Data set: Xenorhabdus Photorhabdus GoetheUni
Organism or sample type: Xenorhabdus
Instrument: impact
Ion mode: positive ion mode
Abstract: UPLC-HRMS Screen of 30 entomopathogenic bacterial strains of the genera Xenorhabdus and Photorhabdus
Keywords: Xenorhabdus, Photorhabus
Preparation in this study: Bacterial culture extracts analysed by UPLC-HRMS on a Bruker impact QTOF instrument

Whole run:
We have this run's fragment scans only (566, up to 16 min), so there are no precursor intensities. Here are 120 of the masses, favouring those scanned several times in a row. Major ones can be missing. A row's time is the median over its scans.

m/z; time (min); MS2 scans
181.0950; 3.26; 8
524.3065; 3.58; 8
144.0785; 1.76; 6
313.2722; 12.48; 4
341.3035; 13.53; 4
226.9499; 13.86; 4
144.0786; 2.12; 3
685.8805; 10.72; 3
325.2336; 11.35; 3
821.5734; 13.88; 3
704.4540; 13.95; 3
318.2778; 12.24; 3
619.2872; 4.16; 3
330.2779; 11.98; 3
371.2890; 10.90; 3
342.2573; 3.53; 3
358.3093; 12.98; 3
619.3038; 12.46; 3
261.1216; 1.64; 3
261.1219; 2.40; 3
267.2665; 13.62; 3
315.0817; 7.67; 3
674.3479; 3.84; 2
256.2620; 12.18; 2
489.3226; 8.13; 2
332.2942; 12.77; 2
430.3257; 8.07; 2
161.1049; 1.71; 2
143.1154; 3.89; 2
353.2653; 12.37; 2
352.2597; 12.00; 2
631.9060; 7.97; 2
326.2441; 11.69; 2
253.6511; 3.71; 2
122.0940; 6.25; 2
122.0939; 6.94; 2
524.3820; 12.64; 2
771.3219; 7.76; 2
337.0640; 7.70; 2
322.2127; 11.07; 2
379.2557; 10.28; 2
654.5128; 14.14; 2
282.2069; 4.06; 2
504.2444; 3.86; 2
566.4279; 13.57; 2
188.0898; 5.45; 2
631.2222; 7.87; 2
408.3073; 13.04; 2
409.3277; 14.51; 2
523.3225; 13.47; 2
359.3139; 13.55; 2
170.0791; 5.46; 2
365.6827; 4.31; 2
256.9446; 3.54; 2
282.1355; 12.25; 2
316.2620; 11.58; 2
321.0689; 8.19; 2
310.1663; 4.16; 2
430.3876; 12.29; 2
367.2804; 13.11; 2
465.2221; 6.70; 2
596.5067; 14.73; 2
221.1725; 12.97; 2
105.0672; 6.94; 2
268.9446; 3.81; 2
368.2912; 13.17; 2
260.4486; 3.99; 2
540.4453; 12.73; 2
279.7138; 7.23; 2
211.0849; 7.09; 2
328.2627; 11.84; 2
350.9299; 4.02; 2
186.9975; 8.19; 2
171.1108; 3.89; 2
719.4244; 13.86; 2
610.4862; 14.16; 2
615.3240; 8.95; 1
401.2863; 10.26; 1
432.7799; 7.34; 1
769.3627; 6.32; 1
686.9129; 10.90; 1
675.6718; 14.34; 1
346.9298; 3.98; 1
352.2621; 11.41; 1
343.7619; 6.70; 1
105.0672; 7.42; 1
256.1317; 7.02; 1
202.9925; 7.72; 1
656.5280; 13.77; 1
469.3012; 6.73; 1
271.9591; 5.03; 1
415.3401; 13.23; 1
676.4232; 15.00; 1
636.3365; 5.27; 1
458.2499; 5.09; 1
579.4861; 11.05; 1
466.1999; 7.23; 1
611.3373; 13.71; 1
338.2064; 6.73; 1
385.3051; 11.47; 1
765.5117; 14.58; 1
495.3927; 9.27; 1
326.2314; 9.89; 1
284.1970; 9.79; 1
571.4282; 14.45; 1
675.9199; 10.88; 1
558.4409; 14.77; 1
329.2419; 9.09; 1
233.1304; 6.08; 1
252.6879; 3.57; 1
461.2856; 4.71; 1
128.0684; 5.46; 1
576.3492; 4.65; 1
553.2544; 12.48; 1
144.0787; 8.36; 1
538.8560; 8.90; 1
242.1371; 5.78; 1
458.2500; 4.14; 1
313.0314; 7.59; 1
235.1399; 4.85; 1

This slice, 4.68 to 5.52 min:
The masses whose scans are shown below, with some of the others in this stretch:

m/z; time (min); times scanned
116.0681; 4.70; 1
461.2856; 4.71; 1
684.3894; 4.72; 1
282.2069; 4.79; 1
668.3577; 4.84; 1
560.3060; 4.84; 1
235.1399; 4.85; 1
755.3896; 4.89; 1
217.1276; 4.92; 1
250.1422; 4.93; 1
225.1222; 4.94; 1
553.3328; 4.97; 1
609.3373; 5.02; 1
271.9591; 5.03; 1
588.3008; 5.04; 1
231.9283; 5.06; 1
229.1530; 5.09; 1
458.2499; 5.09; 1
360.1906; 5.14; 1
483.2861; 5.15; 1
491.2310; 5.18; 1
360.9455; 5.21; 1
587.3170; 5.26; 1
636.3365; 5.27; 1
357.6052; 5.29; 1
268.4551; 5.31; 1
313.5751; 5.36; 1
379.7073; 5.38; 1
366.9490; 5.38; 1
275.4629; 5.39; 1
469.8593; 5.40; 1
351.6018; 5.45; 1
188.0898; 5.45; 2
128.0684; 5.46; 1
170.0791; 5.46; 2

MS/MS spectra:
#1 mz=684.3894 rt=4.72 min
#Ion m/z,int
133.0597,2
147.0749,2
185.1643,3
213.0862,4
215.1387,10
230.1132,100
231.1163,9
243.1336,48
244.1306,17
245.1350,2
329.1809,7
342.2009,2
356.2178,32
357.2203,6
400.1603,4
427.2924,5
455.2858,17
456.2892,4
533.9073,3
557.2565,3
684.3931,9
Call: Likely formula C31H53N7O10 ([M+H]+, ion C31H54N7O10+).

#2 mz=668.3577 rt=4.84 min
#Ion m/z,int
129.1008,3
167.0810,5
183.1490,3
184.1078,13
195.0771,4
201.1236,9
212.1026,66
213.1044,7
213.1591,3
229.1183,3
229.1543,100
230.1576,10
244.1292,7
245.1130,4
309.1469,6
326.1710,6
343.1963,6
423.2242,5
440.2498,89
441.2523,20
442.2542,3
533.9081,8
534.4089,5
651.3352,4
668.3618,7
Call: Likely formula C30H49N7O10 ([M+H]+, ion C30H50N7O10+). Likely class: Peptidomimetics.
Peaks: 167.0810: C8H11N2O2+ | 423.2242: C20H31N4O6+ | 668.3618: C30H50N7O10+ (precursor)

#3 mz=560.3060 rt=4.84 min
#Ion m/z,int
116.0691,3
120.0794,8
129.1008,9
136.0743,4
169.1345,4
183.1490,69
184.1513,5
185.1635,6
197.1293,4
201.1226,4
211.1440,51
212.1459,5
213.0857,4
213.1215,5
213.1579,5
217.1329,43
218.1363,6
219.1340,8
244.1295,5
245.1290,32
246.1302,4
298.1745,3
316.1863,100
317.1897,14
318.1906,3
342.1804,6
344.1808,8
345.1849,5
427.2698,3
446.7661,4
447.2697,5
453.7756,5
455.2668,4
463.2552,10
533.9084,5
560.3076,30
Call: Likely formula C28H41N5O7 ([M+H]+, ion C28H42N5O7+). Likely class: Polypeptides.
Candidates for C28H41N5O7 [M+H]+, with the chance of each: 13% CCC(C)C(NC(=O)C1CCCN1C(=O)C(Cc1ccccc1)NC(=O)C1CCCN1)C(=O)NC(CO)C(=O)O (in silico) | 87% not listed
Peaks: 120.0794: C8H10N+ | 129.1008: C6H13N2O+ | 183.1490: C10H19N2O+ | 185.1635: C10H21N2O+ | 213.0857: C9H13N2O4+ | 213.1215: C10H17N2O3+ | 213.1579: C11H21N2O2+ | 217.1329: C13H17N2O+ | 245.1290: C19H17+ | 342.1804: C19H24N3O3+ | 455.2668: C23H39N2O7+ (C5H3N3 lost) | 463.2552: C23H35N4O6+ (C5H7NO lost) | 560.3076: C28H42N5O7+ (precursor)

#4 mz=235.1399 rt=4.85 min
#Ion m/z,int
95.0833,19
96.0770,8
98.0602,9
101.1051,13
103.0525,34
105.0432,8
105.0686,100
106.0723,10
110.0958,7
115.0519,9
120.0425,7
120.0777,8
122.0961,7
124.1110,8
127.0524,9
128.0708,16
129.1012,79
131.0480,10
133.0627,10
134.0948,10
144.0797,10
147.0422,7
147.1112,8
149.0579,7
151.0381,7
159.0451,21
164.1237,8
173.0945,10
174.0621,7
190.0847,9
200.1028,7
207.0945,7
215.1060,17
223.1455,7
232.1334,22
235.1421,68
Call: Likely formula C11H20N2O2 ([M+Na]+, ion C11H20N2NaO2+). Another ion of the same compound would help confirm this.
Peaks: 96.0770: C4H11NNa+ (C7H9NO2 lost) | 98.0602: C5H8NO+ (C6H12NNaO lost) | 101.1051: C5H13N2+ (C6H7NaO2 lost) | 105.0432: C6H5N2+ | 105.0686: C8H9+ | 110.0958: C7H12N+ (C4H8NNaO2 lost) | 120.0777: C6H11NNa+ (C5H9NO2 lost) | 122.0961: C8H12N+ (C3H8NNaO2 lost) | 124.1110: C8H14N+ (C3H6NNaO2 lost) | 128.0708: C6H10NO2+ (C5H10NNa lost) | 129.1012: C6H13N2O+ (C5H7NaO lost) | 134.0948: C9H12N+ | 144.0797: C10H10N+ | 235.1421: C11H20N2NaO2+ (precursor)

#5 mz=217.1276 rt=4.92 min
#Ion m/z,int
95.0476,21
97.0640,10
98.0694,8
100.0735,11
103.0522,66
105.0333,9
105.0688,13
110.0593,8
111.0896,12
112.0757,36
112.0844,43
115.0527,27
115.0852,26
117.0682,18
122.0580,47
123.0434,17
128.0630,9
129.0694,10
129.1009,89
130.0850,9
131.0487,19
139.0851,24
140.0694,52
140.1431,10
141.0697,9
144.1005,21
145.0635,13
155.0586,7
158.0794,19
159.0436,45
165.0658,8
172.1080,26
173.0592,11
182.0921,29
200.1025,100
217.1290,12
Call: Ion formula probably C8H17N4O3+.
Peaks: 95.0476: C6H7O+ (C2H10N4O2 lost) | 97.0640: C6H9O+ (C2H8N4O2 lost) | 98.0694: C4H8N3+ (C4H9NO3 lost) | 110.0593: C6H8NO+ (C2H9N3O2 lost) | 111.0896: C6H11N2+ (C2H6N2O3 lost) | 112.0757: C6H10NO+ (C2H7N3O2 lost) | 112.0844: C5H10N3+ (C3H7NO3 lost) | 115.0852: C5H11N2O+ (C3H6N2O2 lost) | 122.0580: C7H8NO+ | 129.1009: C6H13N2O+ (C2H4N2O2 lost) | 130.0850: C6H12NO2+ (C2H5N3O lost) | 139.0851: C7H11N2O+ (CH6N2O2 lost) | 140.0694: C7H10NO2+ (CH7N3O lost) | 144.1005: C7H14NO2+ (CH3N3O lost) | 158.0794: C7H12NO3+ (CH5N3 lost) | 172.1080: C7H14N3O2+ (CH3NO lost) | 182.0921: C8H12N3O2+ (H2O + NH3 lost) | 200.1025: C8H14N3O3+ (NH3 lost) | 217.1290: C8H17N4O3+ (precursor)

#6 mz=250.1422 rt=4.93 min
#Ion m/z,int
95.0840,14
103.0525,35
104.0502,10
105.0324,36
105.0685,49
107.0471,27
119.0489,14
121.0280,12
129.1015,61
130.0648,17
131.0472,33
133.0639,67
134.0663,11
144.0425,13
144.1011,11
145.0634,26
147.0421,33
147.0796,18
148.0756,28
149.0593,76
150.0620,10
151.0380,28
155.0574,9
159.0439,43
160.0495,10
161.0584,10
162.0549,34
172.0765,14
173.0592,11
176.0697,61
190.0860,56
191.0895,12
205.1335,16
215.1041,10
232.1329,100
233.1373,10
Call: Ion formula C14H20NO3+; adduct and structure open.
Peaks: 95.0840: C7H11+ (C7H9NO3 lost) | 103.0525: C8H7+ (C6H13NO3 lost) | 104.0502: C7H6N+ (C7H14O3 lost) | 105.0324: C7H5O+ (C7H15NO2 lost) | 105.0685: C8H9+ (C6H11NO3 lost) | 107.0471: C7H7O+ (C7H13NO2 lost) | 119.0489: C8H7O+ (C6H13NO2 lost) | 121.0280: C7H5O2+ (C7H15NO lost) | 130.0648: C9H8N+ (C5H12O3 lost) | 131.0472: C9H7O+ (C5H13NO2 lost) | 133.0639: C9H9O+ (C5H11NO2 lost) | 144.1011: C7H14NO2+ (C7H6O lost) | 145.0634: C10H9O+ (C4H11NO2 lost) | 147.0421: C9H7O2+ (C5H13NO lost) | 147.0796: C10H11O+ (C4H9NO2 lost) | 148.0756: C9H10NO+ (C5H10O2 lost) | 149.0593: C9H9O2+ (C5H11NO lost) | 151.0380: C8H7O3+ (C6H13N lost) | 161.0584: C10H9O2+ (C4H11NO lost) | 162.0549: C9H8NO2+ (C5H12O lost) | 173.0592: C11H9O2+ | 176.0697: C10H10NO2+ (C4H10O lost) | 190.0860: C11H12NO2+ (C3H8O lost) | 215.1041: C14H15O2+ (H2O + NH3 lost) | 232.1329: C14H18NO2+ (H2O lost)

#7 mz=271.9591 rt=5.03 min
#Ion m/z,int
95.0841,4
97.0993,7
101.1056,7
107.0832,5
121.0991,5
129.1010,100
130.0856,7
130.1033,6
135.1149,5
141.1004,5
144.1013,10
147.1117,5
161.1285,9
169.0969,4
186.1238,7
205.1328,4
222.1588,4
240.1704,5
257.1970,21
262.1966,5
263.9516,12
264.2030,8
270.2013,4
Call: Unassigned.

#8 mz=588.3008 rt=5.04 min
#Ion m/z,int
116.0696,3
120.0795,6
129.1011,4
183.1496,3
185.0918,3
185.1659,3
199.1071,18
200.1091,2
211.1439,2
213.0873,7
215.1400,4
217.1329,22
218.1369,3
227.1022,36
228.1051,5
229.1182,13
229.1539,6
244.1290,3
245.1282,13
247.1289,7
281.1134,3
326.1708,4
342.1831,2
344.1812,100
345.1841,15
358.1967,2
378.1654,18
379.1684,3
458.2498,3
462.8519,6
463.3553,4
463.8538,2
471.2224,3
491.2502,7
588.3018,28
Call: Likely formula C29H41N5O8 ([M+H]+, ion C29H42N5O8+). Likely class: Polypeptides.
Candidates for C29H41N5O8 [M+H]+, with the chance of each: 18% CC(C)C(NC(=O)C(CCC(=O)O)NC(=O)C1CCCN1C(=O)C(Cc1ccccc1)NC(=O)C1CCCN1)C(=O)O (in silico) | 3% CC(C)C(NC(=O)C(CCC(=O)O)NC(=O)C1CCCN1C(=O)C1CCCN1C(=O)C(N)Cc1ccccc1)C(=O)O (in silico) | 79% not listed
Peaks: 120.0795: C8H10N+ | 129.1011: C6H13N2O+ | 199.1071: C9H15N2O3+ | 215.1400: C15H19O+ | 217.1329: C13H17N2O+ | 491.2502: C24H35N4O7+ (C5H7NO lost) | 588.3018: C29H42N5O8+ (precursor)

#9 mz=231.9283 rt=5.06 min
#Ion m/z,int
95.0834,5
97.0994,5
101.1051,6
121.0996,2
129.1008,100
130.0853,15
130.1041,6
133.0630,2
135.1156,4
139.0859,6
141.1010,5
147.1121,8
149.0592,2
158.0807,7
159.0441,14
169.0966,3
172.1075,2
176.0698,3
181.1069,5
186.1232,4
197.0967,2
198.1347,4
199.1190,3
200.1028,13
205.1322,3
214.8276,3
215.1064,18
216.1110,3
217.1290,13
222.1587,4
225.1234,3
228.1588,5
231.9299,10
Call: Unassigned.

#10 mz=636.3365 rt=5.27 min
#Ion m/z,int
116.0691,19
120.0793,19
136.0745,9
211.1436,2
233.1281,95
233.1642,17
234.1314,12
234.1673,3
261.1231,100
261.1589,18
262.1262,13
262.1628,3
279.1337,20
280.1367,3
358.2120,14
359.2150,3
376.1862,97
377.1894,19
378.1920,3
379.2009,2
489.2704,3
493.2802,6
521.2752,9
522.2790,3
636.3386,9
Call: Likely formula C34H45N5O7 ([M+H]+, ion C34H46N5O7+).
Candidates for C34H45N5O7 [M+H]+, with the chance of each: 7% CCC(C)C(NC(=O)C(N)Cc1ccccc1)C(=O)N1CCCC1C(=O)NC(Cc1ccc(O)cc1)C(=O)N1CCCC1C(=O)O (in silico) | 5% CC(C)CC(NC(=O)C(N)Cc1ccccc1)C(=O)N1CCCC1C(=O)NC(Cc1ccc(O)cc1)C(=O)N1CCCC1C(=O)O (in silico) | 88% not listed
Peaks: 116.0691: C5H10NO2+ | 120.0793: C8H10N+ | 136.0745: C8H10NO+ | 233.1642: C14H21N2O+ | 521.2752: C29H37N4O5+ (C5H9NO2 lost) | 636.3386: C34H46N5O7+ (precursor)

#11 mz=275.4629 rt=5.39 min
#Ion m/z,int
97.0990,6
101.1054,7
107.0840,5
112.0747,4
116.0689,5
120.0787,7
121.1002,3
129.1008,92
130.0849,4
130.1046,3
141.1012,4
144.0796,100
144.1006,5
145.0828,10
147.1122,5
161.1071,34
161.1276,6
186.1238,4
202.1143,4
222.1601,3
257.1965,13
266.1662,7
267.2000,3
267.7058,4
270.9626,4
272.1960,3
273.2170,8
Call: No annotation.

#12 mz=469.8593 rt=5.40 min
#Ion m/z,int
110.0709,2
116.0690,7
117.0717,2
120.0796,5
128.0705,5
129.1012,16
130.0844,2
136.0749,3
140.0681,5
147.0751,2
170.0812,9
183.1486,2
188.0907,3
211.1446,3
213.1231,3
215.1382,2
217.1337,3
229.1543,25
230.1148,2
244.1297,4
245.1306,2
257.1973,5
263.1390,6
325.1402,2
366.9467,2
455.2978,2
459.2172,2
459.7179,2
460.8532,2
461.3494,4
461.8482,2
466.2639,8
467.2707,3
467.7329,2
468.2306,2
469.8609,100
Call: Low-mass fragments fit 116.0690 C5H10NO2+.

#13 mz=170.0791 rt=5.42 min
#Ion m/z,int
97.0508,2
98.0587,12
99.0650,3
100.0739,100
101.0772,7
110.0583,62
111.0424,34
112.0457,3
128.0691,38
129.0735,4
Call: Likely formula C8H11NO3 ([M+H]+, ion C8H12NO3+).
Peaks: 98.0587: C5H8NO+ (C3H4O2 lost) | 100.0739: C5H10NO+ (C3H2O2 lost) | 110.0583: C6H8NO+ (C2H4O2 lost) | 111.0424: C6H7O2+ (C2H5NO lost) | 128.0691: C6H10NO2+ (C2H2O lost)

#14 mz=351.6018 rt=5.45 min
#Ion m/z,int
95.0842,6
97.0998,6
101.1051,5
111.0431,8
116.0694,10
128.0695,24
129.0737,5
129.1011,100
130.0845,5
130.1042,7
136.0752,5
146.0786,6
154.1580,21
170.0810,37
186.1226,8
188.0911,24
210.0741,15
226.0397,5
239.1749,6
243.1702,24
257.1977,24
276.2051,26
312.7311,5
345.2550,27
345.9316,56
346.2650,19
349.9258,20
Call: Low-mass fragments fit 146.0786 C6H12NO3+, 116.0694 C5H10NO2+, 101.1051 C5H13N2+, 97.0998 C7H13+.

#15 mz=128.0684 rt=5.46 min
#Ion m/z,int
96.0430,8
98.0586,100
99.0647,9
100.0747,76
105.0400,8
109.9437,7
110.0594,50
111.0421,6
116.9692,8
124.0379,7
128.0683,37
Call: Likely formula C6H9NO2 ([M+H]+, ion C6H10NO2+).
Peaks: 96.0430: C5H6NO+ (CH4O lost) | 98.0586: C5H8NO+ (CH2O lost) | 100.0747: C5H10NO+ (CO lost) | 110.0594: C6H8NO+ (H2O lost) | 111.0421: C6H7O2+ (NH3 lost) | 128.0683: C6H10NO2+ (precursor)

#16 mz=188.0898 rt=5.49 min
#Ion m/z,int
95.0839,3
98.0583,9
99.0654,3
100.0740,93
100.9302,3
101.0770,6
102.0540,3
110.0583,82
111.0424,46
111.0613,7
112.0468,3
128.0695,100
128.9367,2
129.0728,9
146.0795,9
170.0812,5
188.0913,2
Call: Ion formula C8H14NO4+; adduct and structure open.
Peaks: 98.0583: C5H8NO+ (C3H6O3 lost) | 100.0740: C5H10NO+ (C3H4O3 lost) | 110.0583: C6H8NO+ (C2H6O3 lost) | 111.0424: C6H7O2+ (C2H7NO2 lost) | 128.0695: C6H10NO2+ (C2H4O2 lost) | 146.0795: C6H12NO3+ (C2H2O lost) | 170.0812: C8H12NO3+ (H2O lost) | 188.0913: C8H14NO4+ (precursor)

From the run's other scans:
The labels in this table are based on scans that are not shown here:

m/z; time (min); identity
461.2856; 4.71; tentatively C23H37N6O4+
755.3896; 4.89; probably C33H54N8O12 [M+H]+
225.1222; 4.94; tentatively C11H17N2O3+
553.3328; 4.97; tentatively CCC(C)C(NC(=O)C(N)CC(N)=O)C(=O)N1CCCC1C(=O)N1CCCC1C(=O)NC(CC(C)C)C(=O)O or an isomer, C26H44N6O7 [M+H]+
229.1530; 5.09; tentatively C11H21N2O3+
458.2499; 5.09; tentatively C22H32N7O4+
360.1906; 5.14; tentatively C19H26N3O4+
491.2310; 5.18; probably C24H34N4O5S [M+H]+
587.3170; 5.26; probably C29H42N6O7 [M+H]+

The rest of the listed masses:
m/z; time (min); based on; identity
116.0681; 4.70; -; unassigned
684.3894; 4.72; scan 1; probably C31H53N7O10 [M+H]+
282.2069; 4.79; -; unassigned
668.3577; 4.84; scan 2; probably C30H49N7O10 [M+H]+
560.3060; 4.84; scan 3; probably C28H41N5O7 [M+H]+
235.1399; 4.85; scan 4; probably C11H20N2O2 [M+Na]+
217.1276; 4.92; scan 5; tentatively C8H17N4O3+
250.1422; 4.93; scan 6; C14H20NO3+
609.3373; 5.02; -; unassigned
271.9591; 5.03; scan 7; unassigned
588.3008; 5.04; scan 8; probably C29H41N5O8 [M+H]+
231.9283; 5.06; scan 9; unassigned
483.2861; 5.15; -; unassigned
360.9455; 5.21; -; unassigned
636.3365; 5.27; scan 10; probably C34H45N5O7 [M+H]+
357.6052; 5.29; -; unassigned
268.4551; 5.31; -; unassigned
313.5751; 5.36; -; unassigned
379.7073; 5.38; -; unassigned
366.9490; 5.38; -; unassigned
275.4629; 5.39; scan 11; unassigned
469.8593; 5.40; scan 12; unassigned
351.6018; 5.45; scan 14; unassigned
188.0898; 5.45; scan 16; C8H14NO4+
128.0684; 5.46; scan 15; probably C6H9NO2 [M+H]+
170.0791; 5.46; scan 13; probably C8H11NO3 [M+H]+